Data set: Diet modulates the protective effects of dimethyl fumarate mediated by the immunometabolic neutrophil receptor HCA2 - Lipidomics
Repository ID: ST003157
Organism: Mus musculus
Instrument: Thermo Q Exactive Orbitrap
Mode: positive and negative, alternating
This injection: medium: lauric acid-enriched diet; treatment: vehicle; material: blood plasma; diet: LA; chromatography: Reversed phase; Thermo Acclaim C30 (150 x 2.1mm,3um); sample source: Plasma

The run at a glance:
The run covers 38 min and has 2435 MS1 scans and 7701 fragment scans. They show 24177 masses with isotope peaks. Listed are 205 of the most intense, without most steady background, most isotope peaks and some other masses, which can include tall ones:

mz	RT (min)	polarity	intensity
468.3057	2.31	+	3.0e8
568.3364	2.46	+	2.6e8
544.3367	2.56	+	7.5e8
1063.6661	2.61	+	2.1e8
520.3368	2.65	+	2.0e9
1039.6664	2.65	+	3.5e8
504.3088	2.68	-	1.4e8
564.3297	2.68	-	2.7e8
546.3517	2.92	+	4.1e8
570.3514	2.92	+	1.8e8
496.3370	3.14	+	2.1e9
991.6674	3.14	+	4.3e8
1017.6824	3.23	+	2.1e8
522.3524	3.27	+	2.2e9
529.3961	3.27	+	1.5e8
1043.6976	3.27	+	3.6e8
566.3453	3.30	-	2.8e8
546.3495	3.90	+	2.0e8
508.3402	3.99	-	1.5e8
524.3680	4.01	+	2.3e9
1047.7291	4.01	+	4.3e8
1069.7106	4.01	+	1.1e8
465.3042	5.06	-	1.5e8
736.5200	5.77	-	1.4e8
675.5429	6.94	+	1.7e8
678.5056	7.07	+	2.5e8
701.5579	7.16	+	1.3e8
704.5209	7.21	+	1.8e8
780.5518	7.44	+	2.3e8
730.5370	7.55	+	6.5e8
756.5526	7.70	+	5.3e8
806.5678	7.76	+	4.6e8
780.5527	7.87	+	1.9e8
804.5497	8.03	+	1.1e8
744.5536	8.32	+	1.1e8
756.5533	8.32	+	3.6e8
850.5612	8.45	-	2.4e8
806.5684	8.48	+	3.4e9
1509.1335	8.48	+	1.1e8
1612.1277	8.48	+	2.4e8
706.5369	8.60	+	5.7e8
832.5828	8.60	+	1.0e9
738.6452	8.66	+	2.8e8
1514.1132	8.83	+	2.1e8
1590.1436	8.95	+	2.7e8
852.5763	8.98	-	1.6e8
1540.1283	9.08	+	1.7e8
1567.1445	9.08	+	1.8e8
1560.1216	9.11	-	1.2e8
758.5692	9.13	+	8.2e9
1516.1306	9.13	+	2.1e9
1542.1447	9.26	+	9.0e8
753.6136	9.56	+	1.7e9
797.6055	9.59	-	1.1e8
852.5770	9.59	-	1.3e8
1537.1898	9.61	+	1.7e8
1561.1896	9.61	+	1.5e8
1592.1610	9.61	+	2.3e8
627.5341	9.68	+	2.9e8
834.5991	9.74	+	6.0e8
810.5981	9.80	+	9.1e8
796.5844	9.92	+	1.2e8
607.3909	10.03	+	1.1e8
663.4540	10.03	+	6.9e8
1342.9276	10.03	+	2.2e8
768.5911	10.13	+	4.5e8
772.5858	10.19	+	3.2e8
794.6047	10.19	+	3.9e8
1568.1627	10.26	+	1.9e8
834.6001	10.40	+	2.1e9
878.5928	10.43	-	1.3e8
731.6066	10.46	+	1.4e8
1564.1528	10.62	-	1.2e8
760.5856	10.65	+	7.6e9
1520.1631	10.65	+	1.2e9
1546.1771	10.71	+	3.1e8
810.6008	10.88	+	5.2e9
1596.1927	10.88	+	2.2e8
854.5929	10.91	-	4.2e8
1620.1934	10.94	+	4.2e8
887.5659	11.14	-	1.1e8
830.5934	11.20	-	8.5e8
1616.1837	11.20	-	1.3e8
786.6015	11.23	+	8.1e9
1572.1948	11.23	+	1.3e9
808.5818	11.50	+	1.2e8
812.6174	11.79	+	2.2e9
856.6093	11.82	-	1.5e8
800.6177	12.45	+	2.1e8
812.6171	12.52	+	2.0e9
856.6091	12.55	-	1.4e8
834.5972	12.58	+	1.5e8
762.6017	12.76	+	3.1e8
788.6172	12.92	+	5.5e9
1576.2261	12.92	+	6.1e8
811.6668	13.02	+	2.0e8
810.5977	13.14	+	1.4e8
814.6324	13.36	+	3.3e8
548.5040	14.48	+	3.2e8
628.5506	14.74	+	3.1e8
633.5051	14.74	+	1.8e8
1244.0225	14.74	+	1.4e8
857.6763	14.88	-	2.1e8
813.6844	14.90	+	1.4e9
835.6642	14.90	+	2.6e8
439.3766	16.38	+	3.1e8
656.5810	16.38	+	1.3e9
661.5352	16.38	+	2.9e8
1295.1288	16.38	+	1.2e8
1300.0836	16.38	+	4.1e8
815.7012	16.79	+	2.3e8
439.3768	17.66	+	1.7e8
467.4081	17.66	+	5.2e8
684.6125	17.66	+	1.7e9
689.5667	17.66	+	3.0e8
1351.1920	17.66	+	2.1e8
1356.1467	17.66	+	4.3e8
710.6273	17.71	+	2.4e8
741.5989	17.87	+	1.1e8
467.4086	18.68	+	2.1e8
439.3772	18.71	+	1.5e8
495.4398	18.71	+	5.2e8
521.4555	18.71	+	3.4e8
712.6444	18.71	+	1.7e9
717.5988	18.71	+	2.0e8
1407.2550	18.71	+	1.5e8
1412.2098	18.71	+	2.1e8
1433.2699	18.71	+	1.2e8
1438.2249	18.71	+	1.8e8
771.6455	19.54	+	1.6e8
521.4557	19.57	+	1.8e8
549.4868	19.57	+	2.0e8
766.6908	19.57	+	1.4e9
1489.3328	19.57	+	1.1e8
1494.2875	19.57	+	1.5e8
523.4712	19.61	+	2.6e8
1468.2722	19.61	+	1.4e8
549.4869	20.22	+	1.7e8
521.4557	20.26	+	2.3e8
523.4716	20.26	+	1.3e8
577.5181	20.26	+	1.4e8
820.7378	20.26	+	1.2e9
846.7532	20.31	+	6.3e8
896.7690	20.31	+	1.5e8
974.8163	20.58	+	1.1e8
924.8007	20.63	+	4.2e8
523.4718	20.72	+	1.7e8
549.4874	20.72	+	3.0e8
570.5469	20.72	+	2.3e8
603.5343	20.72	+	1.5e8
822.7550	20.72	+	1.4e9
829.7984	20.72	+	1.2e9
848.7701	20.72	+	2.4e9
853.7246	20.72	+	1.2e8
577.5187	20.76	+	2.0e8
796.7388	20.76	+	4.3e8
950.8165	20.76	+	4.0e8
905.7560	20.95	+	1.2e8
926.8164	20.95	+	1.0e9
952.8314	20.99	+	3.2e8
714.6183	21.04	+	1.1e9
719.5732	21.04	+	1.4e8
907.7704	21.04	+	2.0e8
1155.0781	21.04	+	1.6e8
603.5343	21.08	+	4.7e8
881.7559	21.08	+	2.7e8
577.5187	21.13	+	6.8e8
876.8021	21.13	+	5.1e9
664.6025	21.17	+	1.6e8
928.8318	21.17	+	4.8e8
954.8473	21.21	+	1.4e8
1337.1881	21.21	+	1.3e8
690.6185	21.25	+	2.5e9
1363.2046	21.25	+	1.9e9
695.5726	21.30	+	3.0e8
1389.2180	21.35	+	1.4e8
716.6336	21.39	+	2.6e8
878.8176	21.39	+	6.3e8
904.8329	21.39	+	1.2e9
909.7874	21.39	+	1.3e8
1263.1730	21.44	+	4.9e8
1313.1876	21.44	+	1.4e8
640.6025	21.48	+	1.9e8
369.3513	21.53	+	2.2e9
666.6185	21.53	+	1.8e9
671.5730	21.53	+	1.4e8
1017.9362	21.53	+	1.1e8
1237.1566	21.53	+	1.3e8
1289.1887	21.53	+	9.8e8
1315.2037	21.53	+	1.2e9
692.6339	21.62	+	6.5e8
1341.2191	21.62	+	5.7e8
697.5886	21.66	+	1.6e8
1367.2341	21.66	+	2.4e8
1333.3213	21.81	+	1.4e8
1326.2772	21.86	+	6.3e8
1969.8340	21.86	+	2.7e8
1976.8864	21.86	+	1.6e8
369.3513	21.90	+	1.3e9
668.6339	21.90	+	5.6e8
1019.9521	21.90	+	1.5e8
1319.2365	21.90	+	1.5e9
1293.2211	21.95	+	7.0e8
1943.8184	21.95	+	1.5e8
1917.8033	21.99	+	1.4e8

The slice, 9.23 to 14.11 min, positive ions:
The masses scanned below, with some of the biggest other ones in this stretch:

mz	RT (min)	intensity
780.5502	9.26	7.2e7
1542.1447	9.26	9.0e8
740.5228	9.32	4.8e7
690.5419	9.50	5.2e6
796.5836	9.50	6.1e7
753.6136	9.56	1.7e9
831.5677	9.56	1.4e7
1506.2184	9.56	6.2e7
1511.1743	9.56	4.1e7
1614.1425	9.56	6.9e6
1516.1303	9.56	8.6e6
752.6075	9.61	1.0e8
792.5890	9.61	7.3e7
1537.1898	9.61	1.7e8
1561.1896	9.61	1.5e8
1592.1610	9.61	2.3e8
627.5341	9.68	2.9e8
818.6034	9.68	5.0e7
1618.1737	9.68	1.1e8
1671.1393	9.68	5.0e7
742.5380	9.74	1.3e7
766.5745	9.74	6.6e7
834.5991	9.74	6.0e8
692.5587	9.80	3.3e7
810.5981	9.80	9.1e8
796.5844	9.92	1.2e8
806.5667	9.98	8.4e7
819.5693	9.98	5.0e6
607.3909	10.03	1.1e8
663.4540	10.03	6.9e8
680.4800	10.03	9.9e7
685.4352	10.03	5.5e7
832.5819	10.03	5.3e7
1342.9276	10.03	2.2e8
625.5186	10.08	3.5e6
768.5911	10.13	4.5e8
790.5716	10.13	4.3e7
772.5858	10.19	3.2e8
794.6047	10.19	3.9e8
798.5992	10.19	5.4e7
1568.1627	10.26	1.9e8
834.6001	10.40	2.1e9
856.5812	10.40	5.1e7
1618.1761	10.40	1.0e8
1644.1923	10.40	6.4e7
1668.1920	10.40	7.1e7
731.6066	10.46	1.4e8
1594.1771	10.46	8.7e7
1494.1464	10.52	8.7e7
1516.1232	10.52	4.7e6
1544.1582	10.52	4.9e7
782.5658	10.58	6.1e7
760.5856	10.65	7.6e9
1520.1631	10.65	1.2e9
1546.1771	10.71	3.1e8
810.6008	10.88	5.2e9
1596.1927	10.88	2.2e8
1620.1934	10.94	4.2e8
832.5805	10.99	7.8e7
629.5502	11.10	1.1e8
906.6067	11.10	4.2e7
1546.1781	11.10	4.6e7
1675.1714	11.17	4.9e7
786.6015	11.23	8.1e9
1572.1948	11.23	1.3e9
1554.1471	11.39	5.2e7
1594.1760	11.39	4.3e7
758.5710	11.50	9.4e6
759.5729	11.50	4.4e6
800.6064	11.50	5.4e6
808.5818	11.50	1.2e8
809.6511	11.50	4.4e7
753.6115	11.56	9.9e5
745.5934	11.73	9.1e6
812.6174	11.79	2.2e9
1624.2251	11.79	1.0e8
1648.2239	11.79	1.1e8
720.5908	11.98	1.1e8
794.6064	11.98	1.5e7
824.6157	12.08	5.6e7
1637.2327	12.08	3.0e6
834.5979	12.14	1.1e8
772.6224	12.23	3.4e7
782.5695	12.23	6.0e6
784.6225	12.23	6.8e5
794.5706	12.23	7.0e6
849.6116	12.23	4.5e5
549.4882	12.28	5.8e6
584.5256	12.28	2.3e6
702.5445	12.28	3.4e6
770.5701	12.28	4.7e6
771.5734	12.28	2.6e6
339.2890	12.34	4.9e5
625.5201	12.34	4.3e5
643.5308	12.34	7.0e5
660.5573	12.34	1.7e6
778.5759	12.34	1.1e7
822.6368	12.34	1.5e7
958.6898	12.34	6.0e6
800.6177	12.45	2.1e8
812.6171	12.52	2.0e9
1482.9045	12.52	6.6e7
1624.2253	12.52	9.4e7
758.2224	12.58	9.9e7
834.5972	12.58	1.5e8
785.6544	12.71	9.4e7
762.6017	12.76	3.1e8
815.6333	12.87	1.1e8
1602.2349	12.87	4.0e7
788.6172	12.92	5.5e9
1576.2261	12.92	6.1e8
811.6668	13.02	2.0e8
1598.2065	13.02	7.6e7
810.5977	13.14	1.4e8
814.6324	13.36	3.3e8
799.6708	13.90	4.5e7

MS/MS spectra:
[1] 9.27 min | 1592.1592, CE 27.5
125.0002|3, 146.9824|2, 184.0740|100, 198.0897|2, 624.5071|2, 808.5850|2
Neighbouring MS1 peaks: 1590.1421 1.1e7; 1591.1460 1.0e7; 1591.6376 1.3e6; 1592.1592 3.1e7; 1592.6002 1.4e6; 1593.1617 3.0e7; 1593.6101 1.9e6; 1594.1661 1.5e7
Best ion formula, uncertain: C90H165N2O16P2+.
Peak assignments: 184.0740 C5H15NO4P+

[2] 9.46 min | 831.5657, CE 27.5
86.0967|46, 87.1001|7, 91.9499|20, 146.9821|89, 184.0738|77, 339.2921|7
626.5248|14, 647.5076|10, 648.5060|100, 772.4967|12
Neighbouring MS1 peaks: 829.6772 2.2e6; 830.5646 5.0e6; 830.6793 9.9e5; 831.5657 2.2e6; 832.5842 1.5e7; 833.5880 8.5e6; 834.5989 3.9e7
A weak lead: PC 38:5, C46H82NO8P, [M+Na]+. The selected precursor is its M+1 isotope peak. Estimated probability 0.67.

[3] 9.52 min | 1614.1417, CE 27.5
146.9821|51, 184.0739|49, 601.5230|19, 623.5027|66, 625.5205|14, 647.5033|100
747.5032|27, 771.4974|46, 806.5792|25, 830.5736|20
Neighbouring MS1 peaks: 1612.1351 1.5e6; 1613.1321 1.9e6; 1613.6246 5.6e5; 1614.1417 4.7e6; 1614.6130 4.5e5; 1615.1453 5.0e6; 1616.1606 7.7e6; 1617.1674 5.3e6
Composition C90H164N2NaO16P2+; not identified further. This ion alone may not settle the call. Some main peaks are unassigned, so the spectrum may be mixed.

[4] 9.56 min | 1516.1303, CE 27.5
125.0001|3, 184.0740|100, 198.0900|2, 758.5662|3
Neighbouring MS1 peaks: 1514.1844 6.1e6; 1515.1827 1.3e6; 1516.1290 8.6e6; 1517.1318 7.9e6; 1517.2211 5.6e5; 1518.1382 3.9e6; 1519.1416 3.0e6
Probably PC 34:2, C42H80NO8P, as [2M+H]+. This ion alone may not settle the call. Estimated probability 0.81.
Peak assignments: 184.0740 C5H15NO4P+

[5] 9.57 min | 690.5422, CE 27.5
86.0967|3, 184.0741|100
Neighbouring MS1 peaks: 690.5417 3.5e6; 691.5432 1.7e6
Composition C38H77NO7P+; not identified further. Estimated probability 0.97. Class: Glycerophospholipids. A better scan would help confirm this.
Peak assignments: 184.0741 C5H15NO4P+

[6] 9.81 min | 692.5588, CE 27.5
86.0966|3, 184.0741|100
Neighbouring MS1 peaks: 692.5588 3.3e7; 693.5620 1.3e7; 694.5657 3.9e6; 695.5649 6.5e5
[M+H]+ of PC O-30:0, C38H78NO7P. Estimated probability 0.96.
Peak assignments: 184.0741 C5H15NO4P+

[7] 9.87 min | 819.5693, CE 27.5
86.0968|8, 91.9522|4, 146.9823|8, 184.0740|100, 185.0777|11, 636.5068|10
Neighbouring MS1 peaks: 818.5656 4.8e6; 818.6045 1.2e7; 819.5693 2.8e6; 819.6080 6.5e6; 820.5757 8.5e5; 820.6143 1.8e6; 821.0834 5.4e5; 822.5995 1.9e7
Best ion formula, uncertain: C45H82NNaO8P+. Estimated probability 0.87. Class: Glycerophospholipids. The selected precursor is its M+1 isotope peak. The spectrum may be mixed.

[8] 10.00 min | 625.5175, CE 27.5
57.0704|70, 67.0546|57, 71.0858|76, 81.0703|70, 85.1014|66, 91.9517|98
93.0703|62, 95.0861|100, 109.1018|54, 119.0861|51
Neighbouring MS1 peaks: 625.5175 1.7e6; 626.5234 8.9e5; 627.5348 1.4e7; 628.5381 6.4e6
Composition C39H70NaO4+; not identified further. This ion alone may not settle the call. Estimated probability 0.91.
Peak assignments: 57.0704 C4H9+ | 67.0546 C5H7+ | 71.0858 C5H11+ | 81.0703 C6H9+ | 85.1014 C6H13+ | 93.0703 C7H9+ | 95.0861 C7H11+ | 109.1018 C8H13+ | 119.0861 C9H11+

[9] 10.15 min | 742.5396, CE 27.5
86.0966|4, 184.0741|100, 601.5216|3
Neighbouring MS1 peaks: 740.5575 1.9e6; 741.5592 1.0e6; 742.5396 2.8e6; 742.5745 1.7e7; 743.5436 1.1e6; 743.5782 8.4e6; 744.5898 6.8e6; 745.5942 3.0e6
[M+H]+ of PE 36:3, C41H76NO8P. Estimated probability 0.99.
Peak assignments: 184.0741 C5H15NO4P+

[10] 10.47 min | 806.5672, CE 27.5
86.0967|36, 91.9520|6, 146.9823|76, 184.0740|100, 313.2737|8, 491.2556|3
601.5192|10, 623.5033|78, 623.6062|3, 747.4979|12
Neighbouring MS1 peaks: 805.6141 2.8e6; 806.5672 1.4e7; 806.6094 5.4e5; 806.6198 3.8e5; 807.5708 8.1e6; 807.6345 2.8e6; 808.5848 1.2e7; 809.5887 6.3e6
Best ion formula, uncertain: C44H82NNaO8P+. Estimated probability 0.60.
Peak assignments: 86.0967 C5H12N+ | 146.9823 C2H5NaO4P+ | 313.2737 C19H37O3+ | 747.4979 C41H73NaO8P+ (C3H9N lost)

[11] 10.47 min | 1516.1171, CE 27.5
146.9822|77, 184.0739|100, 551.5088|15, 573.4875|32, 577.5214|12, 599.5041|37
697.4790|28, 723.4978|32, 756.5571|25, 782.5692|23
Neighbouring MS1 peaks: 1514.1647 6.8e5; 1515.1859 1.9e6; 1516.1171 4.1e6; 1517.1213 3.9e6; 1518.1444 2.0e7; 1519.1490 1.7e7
Best ion formula, uncertain: C84H161N2O16P2+. This ion alone may not settle the call. Some main peaks are unassigned, so the spectrum may be mixed.

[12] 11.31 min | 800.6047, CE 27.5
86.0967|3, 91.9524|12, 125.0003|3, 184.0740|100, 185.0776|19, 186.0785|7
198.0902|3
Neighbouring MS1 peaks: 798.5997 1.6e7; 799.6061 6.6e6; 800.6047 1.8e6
Best ion formula, uncertain: C45H85NO8P+.

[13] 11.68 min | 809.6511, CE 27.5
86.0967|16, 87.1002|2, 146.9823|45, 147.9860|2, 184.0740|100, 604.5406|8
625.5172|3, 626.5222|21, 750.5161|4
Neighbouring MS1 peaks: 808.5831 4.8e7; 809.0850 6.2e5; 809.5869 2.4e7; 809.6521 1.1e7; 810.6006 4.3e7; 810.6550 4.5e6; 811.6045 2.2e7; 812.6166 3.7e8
[M+H]+ of SM 42:4;O2, C47H89N2O6P. This ion alone may not settle the call. Estimated probability 0.92.
Peak assignments: 86.0967 C5H12N+ | 184.0740 C5H15NO4P+

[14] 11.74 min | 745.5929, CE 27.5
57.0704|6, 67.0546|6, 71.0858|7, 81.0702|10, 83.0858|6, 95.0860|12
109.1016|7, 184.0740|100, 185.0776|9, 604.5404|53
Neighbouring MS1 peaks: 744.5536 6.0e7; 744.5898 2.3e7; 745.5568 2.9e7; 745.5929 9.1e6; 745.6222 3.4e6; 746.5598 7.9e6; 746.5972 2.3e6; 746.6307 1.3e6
Likely formula C41H81N2O7P ([M+H]+, ion C41H82N2O7P+). A better scan would help confirm this. Estimated probability 0.72. The spectrum may be mixed.
Peak assignments: 57.0704 C4H9+ | 67.0546 C5H7+ | 71.0858 C5H11+ | 81.0702 C6H9+ | 83.0858 C6H11+ | 95.0860 C7H11+ | 109.1016 C8H13+ | 184.0740 C5H15NO4P+

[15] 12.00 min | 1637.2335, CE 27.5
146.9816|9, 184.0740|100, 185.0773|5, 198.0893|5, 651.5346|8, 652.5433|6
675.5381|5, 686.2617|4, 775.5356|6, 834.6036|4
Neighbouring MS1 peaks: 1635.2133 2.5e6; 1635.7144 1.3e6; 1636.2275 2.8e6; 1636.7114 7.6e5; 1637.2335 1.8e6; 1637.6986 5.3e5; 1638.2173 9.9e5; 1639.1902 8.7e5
[2M+NH4]+ of PC 38:4, C46H84NO8P. This ion alone may not settle the call. Estimated probability 0.91.

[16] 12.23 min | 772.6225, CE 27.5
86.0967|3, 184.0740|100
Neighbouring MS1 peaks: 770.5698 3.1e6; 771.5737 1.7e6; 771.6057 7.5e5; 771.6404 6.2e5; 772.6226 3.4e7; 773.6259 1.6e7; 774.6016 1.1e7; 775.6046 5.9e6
Level 3: PC O-36:2 | C44H86NO7P | [M+H]+. Sum composition; the individual chains are not resolved.
Peak assignments: 184.0740 C5H15NO4P+

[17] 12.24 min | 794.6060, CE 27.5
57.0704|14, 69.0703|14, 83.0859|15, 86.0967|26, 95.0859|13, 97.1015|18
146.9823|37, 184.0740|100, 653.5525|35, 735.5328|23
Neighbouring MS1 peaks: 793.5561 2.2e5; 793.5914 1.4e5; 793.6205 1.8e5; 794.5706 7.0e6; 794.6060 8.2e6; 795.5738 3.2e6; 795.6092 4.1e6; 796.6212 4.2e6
Composition C44H86NNaO7P+; not identified further. Estimated probability 0.96. Class: Glycerophospholipids. This ion alone may not settle the call.
Peak assignments: 57.0704 C4H9+ | 69.0703 C5H9+ | 83.0859 C6H11+ | 86.0967 C5H12N+ | 95.0859 C7H11+ | 97.1015 C7H13+ | 146.9823 C2H5NaO4P+ | 735.5328 C41H77NaO7P+ (C3H9N lost)

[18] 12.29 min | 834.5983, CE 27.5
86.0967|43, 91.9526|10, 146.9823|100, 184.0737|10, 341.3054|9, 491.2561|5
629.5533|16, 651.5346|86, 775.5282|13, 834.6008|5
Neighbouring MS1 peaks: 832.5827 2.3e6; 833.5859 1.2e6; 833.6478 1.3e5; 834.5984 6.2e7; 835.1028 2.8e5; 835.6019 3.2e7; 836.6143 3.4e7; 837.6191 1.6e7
Composition C46H86NNaO8P+; not identified further. Estimated probability 0.90. Class: Glycerophospholipids.
Peak assignments: 86.0967 C5H12N+ | 146.9823 C2H5NaO4P+ | 341.3054 C21H41O3+ | 491.2561 C25H41NaO6P+ | 775.5282 C43H77NaO8P+ (C3H9N lost) | 834.6008 C46H86NNaO8P+ precursor

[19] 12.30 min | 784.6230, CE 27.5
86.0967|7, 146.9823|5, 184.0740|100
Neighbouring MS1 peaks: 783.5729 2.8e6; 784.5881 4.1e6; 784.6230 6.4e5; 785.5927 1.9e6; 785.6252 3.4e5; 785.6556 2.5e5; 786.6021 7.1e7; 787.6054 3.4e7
Likely formula C45H86NO7P ([M+H]+, ion C45H87NO7P+). Estimated probability 0.93. Class: Glycerophospholipids.
Peak assignments: 86.0967 C5H12N+ | 184.0740 C5H15NO4P+

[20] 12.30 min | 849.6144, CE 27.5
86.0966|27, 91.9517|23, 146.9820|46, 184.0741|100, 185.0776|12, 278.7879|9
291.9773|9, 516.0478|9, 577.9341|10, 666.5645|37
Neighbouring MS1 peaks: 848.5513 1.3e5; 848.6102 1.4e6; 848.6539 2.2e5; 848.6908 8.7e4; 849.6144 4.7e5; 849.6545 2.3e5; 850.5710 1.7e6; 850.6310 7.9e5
Composition C46H87N2NaO8P+; not identified further. This ion alone may not settle the call. Estimated probability 0.92.
Peak assignments: 86.0966 C5H12N+

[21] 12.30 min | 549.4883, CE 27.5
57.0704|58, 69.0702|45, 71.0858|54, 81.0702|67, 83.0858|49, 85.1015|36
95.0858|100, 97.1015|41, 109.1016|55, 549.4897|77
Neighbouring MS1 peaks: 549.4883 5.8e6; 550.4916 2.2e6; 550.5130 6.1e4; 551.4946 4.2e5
Composition C35H65O4+; not identified further. Estimated probability 1.00. Class: Glycerolipids.
Peak assignments: 57.0704 C4H9+ | 69.0702 C5H9+ | 71.0858 C5H11+ | 81.0702 C6H9+ | 83.0858 C6H11+ | 85.1015 C6H13+ | 95.0858 C7H11+ | 97.1015 C7H13+ | 109.1016 C8H13+ | 549.4897 C35H65O4+ precursor

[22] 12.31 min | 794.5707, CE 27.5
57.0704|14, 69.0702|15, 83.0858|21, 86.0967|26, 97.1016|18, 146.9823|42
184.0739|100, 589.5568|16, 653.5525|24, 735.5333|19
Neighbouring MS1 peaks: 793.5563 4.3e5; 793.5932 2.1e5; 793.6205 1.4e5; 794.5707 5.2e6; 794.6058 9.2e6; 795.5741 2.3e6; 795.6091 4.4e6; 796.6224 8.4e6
Composition C45H81NO8P+; not identified further. Estimated probability 0.90. Class: Glycerophospholipids.
Peak assignments: 57.0704 C4H9+ | 69.0702 C5H9+ | 83.0858 C6H11+ | 86.0967 C5H12N+ | 97.1016 C7H13+ | 184.0739 C5H15NO4P+ | 589.5568 C39H73O3+ | 653.5525 C43H73O4+ (C2H8NO4P lost) | 735.5333 C43H76O7P+ (C2H5NO lost)

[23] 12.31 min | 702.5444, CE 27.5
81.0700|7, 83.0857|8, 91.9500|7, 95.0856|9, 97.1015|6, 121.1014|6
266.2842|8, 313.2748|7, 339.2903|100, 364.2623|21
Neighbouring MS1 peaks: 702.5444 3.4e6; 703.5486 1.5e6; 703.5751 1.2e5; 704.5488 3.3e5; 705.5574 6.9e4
Composition C39H77NO7P+; not identified further. Estimated probability 0.99. Class: Glycerophospholipids.
Peak assignments: 81.0700 C6H9+ | 83.0857 C6H11+ | 95.0856 C7H11+ | 97.1015 C7H13+ | 121.1014 C9H13+ | 266.2842 C18H36N+ | 313.2748 C19H37O3+ | 339.2903 C21H39O3+

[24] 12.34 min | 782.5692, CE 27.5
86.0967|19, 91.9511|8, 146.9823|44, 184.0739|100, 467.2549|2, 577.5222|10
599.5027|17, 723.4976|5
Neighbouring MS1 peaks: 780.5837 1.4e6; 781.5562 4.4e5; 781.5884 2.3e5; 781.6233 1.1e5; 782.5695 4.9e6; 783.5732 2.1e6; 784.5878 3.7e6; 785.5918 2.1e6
Composition C42H82NNaO8P+; not identified further. Estimated probability 0.95. Class: Glycerophospholipids.
Peak assignments: 86.0967 C5H12N+ | 146.9823 C2H5NaO4P+ | 723.4976 C39H73NaO8P+ (C3H9N lost)

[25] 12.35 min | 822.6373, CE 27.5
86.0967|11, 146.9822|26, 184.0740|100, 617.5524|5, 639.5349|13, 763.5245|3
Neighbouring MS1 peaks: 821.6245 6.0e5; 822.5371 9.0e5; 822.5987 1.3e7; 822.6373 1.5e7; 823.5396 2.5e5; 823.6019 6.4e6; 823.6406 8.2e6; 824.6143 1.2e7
Likely formula C48H88NO7P ([M+H]+, ion C48H89NO7P+). Estimated probability 0.96. Class: Glycerophospholipids.
Peak assignments: 86.0967 C5H12N+ | 184.0740 C5H15NO4P+ | 617.5524 C40H73O4+

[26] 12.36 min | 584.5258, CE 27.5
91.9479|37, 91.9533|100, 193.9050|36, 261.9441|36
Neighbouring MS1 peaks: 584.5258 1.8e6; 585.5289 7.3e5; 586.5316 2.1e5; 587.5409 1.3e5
Reads as inorganic or metal-containing ion. Estimated probability 0.65.

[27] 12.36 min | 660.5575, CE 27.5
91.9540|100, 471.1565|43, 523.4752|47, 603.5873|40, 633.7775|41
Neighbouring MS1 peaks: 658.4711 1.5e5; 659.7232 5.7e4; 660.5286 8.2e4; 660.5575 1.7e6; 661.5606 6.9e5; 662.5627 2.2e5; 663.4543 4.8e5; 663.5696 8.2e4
Reads as inorganic or metal-containing ion. Estimated probability 0.65.

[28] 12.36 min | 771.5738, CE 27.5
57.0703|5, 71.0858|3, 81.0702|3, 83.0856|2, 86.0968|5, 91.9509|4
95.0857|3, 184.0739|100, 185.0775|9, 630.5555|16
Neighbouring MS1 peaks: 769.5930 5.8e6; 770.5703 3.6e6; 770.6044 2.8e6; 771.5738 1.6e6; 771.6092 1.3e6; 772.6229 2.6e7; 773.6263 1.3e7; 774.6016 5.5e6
Composition C43H81NO8P+; not identified further. Estimated probability 0.95. Class: Glycerophospholipids. The selected precursor is its M+1 isotope peak.

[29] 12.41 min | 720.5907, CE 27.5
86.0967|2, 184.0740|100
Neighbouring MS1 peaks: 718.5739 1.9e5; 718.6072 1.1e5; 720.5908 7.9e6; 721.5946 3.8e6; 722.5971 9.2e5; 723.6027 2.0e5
Composition C40H83NO7P+; not identified further. Estimated probability 1.00. Class: Glycerophospholipids.
Peak assignments: 184.0740 C5H15NO4P+

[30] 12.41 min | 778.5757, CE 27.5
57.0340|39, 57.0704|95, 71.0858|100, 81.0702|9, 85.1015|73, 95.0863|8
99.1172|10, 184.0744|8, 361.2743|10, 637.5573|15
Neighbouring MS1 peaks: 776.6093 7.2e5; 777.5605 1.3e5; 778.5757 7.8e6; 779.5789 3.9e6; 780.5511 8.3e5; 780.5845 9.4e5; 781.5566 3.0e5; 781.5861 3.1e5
Composition C45H81NO7P+; not identified further. Estimated probability 0.91. Class: Glycerophospholipids.
Peak assignments: 57.0340 C3H5O+ | 57.0704 C4H9+ | 71.0858 C5H11+ | 81.0702 C6H9+ | 85.1015 C6H13+ | 95.0863 C7H11+ | 99.1172 C7H15+ | 184.0744 C5H15NO4P+ | 361.2743 C23H37O3+ | 637.5573 C43H73O3+ (C2H8NO4P lost)

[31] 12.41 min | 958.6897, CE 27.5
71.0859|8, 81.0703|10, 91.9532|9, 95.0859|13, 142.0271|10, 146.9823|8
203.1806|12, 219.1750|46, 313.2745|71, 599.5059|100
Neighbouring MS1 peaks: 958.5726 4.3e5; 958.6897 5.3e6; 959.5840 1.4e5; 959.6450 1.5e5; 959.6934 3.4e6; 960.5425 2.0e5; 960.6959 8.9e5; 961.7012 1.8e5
By mass alone: 95.0859 C7H11+, 81.0703 C6H9+, 71.0859 C5H11+.

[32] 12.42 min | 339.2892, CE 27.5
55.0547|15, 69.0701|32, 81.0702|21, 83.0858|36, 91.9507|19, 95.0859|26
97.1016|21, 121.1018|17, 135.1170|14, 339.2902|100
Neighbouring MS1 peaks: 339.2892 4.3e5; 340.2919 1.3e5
Appears at about the same time as scan 23, whose fragments include this mass, so it may be a piece formed before the scan. Going by this scan only: Composition C21H39O3+; not identified further. Estimated probability 1.00. Class: Glycerolipids. Possibly formed in the source.
Peak assignments: 55.0547 C4H7+ | 69.0701 C5H9+ | 81.0702 C6H9+ | 83.0858 C6H11+ | 95.0859 C7H11+ | 97.1016 C7H13+ | 121.1018 C9H13+ | 135.1170 C10H15+ | 339.2902 C21H39O3+ precursor

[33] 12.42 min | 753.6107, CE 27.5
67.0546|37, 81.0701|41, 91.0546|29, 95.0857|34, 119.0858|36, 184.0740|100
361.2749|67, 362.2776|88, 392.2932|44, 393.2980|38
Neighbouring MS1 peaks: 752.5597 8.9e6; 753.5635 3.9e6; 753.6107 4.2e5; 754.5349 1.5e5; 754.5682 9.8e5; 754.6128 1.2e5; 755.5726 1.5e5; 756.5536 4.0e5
By mass alone: 91.0546 C7H7+, 81.0701 C6H9+, 67.0546 C5H7+. Possible markers: 91.0546 (benzyl or tropylium). The spectrum may be mixed.

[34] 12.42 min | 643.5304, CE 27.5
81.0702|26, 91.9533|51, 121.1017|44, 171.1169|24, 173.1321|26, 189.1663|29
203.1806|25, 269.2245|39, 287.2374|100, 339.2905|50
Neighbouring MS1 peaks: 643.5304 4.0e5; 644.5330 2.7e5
Best ion formula, uncertain: C41H71O5+.
Peak assignments: 81.0702 C6H9+ | 121.1017 C9H13+ | 171.1169 C13H15+ | 173.1321 C13H17+ | 203.1806 C15H23+ | 287.2374 C20H31O+ | 339.2905 C21H39O3+

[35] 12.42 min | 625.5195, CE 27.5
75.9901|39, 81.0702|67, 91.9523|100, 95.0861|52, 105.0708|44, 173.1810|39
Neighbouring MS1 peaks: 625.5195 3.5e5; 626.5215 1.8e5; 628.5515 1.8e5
Composition C41H69O4+; not identified further. A better scan would help confirm this. Some main peaks are unassigned, so the spectrum may be mixed.

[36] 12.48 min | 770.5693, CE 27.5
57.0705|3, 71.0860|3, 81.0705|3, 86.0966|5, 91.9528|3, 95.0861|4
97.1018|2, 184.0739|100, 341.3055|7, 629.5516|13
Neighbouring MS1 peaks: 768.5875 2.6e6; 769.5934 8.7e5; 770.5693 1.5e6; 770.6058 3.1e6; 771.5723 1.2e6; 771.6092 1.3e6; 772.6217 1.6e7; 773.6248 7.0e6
Best ion formula, uncertain: C43H81NO8P+. Estimated probability 0.81. The spectrum may be mixed.
Peak assignments: 86.0966 C5H12N+ | 95.0861 C7H11+ | 184.0739 C5H15NO4P+ | 341.3055 C21H41O3+ | 629.5516 C41H73O4+ (C2H8NO4P lost)

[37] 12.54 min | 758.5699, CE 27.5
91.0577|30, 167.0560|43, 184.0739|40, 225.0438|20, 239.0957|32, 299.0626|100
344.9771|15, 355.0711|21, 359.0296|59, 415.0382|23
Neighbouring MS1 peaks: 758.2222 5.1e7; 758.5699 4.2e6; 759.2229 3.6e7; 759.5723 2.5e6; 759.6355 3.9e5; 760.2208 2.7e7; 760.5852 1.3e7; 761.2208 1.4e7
Best ion formula, uncertain: C42H81NO8P+. The spectrum may be mixed.

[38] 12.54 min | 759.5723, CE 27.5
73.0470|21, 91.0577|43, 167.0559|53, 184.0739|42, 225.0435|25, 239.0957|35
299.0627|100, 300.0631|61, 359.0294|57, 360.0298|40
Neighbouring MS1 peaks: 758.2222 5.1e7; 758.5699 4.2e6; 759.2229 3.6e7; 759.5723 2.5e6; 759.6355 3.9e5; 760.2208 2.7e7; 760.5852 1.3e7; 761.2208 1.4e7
Reads as siloxane background ion. Estimated probability 0.95. The spectrum may be mixed.

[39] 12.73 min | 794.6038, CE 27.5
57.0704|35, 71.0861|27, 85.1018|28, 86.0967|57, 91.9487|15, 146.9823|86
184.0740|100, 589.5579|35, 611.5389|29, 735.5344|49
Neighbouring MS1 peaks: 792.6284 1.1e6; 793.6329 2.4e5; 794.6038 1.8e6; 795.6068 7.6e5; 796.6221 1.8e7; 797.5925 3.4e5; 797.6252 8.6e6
Composition C44H86NNaO7P+; not identified further. Estimated probability 0.93.
Peak assignments: 57.0704 C4H9+ | 71.0861 C5H11+ | 85.1018 C6H13+ | 86.0967 C5H12N+ | 146.9823 C2H5NaO4P+ | 735.5344 C41H77NaO7P+ (C3H9N lost)

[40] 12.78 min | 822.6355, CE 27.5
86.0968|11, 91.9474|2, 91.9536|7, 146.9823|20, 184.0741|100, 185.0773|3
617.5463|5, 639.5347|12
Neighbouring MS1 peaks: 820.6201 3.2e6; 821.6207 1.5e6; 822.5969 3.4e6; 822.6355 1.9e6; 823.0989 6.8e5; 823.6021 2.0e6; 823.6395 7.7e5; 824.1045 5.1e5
Likely formula C48H88NO7P ([M+H]+, ion C48H89NO7P+). Estimated probability 0.95. Class: Glycerophospholipids.
Peak assignments: 86.0968 C5H12N+ | 184.0741 C5H15NO4P+

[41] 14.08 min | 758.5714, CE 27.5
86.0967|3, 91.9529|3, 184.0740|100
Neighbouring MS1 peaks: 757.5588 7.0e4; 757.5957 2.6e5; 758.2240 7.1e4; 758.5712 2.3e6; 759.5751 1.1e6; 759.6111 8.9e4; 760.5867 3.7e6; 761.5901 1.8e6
Likely formula C42H80NO8P ([M+H]+, ion C42H81NO8P+). Estimated probability 0.74. Class: Glycerophospholipids.
Peak assignments: 184.0740 C5H15NO4P+

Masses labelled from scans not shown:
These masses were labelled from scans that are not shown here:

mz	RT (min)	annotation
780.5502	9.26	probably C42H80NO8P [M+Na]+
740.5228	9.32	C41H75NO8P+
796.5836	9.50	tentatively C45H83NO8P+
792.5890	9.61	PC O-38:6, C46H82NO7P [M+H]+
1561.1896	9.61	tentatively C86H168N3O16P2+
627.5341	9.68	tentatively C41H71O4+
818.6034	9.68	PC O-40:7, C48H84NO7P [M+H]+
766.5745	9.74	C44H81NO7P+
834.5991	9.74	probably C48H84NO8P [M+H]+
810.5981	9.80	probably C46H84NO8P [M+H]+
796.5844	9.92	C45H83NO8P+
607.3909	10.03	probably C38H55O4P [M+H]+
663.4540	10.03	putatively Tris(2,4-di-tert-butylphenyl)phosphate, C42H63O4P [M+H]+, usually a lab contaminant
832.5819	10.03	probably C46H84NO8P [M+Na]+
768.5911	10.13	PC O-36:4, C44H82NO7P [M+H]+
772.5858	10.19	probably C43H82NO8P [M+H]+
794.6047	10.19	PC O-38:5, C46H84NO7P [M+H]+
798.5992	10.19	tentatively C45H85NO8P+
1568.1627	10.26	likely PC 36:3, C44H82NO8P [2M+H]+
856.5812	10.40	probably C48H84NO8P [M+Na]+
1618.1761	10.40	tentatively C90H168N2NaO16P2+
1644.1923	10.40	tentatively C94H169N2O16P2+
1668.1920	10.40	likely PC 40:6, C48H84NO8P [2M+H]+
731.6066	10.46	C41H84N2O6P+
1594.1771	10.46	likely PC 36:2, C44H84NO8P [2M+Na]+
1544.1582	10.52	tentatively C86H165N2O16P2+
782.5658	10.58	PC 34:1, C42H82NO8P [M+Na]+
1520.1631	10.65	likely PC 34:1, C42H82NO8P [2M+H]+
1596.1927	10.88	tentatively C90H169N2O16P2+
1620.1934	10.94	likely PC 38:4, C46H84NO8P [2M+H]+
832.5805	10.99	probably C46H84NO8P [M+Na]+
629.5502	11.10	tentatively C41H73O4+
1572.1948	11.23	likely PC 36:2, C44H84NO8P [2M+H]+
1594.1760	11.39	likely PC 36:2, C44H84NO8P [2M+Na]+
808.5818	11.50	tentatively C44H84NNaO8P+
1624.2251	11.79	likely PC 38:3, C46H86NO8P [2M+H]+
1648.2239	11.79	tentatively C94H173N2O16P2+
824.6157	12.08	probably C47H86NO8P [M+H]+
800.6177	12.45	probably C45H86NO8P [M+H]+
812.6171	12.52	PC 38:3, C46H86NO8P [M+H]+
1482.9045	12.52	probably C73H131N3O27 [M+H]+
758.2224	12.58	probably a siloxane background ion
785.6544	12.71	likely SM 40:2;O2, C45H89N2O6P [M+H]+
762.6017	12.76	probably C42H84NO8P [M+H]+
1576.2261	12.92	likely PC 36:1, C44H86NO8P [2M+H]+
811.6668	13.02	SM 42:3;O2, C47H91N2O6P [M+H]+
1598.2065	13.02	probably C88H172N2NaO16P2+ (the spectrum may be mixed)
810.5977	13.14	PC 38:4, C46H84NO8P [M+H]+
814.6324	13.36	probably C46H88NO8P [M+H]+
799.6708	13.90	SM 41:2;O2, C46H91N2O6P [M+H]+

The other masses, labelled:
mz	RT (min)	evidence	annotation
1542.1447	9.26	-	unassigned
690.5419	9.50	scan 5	probably C38H77NO7P+
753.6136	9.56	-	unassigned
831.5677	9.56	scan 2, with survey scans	probably an isotope peak of 830.5649
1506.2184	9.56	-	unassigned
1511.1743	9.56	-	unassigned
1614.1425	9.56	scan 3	probably C90H164N2NaO16P2+ (the spectrum may be mixed)
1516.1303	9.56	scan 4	likely PC 34:2, C42H80NO8P [2M+H]+
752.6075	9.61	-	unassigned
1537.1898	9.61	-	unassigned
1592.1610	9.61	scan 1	tentatively C90H165N2O16P2+
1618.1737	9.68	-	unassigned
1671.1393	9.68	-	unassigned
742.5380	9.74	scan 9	PE 36:3, C41H76NO8P [M+H]+
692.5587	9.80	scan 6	PC O-30:0, C38H78NO7P [M+H]+
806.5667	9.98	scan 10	tentatively C44H82NNaO8P+
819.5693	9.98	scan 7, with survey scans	probably an isotope peak of 818.5657
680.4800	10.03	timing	probably [M+NH4]+ of the molecule that gives 663.4540 (putatively Tris(2,4-di-tert-butylphenyl)phosphate), usually a lab contaminant
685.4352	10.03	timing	probably [M+Na]+ of the molecule that gives 663.4540 (putatively Tris(2,4-di-tert-butylphenyl)phosphate), usually a lab contaminant
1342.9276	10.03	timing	probably [2M+NH4]+ of the molecule that gives 663.4540 (putatively Tris(2,4-di-tert-butylphenyl)phosphate), usually a lab contaminant
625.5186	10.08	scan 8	probably C39H70NaO4+
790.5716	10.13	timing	probably [M+Na]+ of the molecule that gives 768.5911 (PC O-36:4)
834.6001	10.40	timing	probably [M+H]+ of the molecule that gives 1668.1920 (likely PC 40:6)
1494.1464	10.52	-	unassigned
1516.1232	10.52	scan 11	tentatively C84H161N2O16P2+ (the spectrum may be mixed)
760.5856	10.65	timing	probably [M+H]+ of the molecule that gives 782.5658 (PC 34:1)
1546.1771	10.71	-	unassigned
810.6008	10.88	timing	probably [M+H]+ of the molecule that gives 1620.1934 (likely PC 38:4)
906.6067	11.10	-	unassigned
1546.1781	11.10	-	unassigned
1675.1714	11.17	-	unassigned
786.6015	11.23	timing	probably [M+H]+ of the molecule that gives 1572.1948 (likely PC 36:2)
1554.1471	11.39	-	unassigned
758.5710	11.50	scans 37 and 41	probably C42H80NO8P [M+H]+
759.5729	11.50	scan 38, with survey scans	probably an isotope peak of 758.5710
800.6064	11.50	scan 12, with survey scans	probably an isotope peak of 798.5993
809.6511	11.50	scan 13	likely SM 42:4;O2, C47H89N2O6P [M+H]+
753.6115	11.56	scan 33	unassigned
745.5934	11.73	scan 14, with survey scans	probably an isotope peak of 744.5901, and not the ion that its scan alone suggests
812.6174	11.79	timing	probably [M+H]+ of the molecule that gives 1624.2251 (likely PC 38:3)
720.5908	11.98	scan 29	C40H83NO7P+
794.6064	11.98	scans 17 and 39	probably C44H86NNaO7P+
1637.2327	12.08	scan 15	likely PC 38:4, C46H84NO8P [2M+NH4]+
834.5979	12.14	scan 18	C46H86NNaO8P+
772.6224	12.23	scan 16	PC O-36:2, C44H86NO7P [M+H]+
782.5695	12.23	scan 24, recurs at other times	C42H82NNaO8P+ (perhaps background, or a peak's tail)
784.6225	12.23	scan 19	probably C45H86NO7P [M+H]+
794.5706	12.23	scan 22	C45H81NO8P+
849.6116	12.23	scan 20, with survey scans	probably an isotope peak of 846.5979, and not the ion that its scan alone suggests
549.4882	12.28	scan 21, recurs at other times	C35H65O4+ (perhaps background, or a peak's tail)
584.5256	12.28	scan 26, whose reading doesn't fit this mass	unassigned
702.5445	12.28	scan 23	C39H77NO7P+
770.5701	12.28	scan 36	tentatively C43H81NO8P+ (the spectrum may be mixed)
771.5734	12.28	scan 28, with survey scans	probably an isotope peak of 770.5701
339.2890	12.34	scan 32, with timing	C21H39O3+, probably an in-source fragment of the molecule that gives 702.5445 (C39H77NO7P+)
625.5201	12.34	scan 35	probably C41H69O4+ (the spectrum may be mixed)
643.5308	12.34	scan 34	tentatively C41H71O5+
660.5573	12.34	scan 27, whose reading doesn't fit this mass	unassigned
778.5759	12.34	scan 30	C45H81NO7P+
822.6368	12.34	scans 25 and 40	probably C48H88NO7P [M+H]+
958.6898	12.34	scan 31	unassigned
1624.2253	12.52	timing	probably [2M+H]+ of the molecule that gives 812.6171 (PC 38:3)
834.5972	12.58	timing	probably [M+Na]+ of the molecule that gives 812.6171 (PC 38:3)
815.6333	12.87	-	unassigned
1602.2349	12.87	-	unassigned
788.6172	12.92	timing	probably [M+H]+ of the molecule that gives 1576.2261 (likely PC 36:1)

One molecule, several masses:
- At 10.03 min, 4 masses probably come from one molecule, putatively Tris(2,4-di-tert-butylphenyl)phosphate (C42H63O4P), usually a lab contaminant: 663.4540 [M+H]+, 685.4352 [M+Na]+, 680.4800 [M+NH4]+ and 1342.9276 [2M+NH4]+.
- At 10.13 min, 2 masses probably come from one molecule, PC O-36:4 (C44H82NO7P): 768.5911 [M+H]+ and 790.5716 [M+Na]+.
- At 10.40 min, 2 masses probably come from one molecule, likely PC 40:6 (C48H84NO8P): 1668.1920 [2M+H]+ and 834.6001 [M+H]+.
- At 10.58 min, 2 masses probably come from one molecule, PC 34:1 (C42H82NO8P): 782.5658 [M+Na]+ and 760.5856 [M+H]+.
- At 10.94 min, 2 masses probably come from one molecule, likely PC 38:4 (C46H84NO8P): 1620.1934 [2M+H]+ and 810.6008 [M+H]+.
- At 11.23 min, 2 masses probably come from one molecule, likely PC 36:2 (C44H84NO8P): 1572.1948 [2M+H]+ and 786.6015 [M+H]+.
- At 11.79 min, 2 masses probably come from one molecule, likely PC 38:3 (C46H86NO8P): 1624.2251 [2M+H]+ and 812.6174 [M+H]+.
- At 12.52 min, 3 masses probably come from one molecule, PC 38:3 (C46H86NO8P): 812.6171 [M+H]+, 834.5972 [M+Na]+ and 1624.2253 [2M+H]+.
- At 12.92 min, 2 masses probably come from one molecule, likely PC 36:1 (C44H86NO8P): 1576.2261 [2M+H]+ and 788.6172 [M+H]+.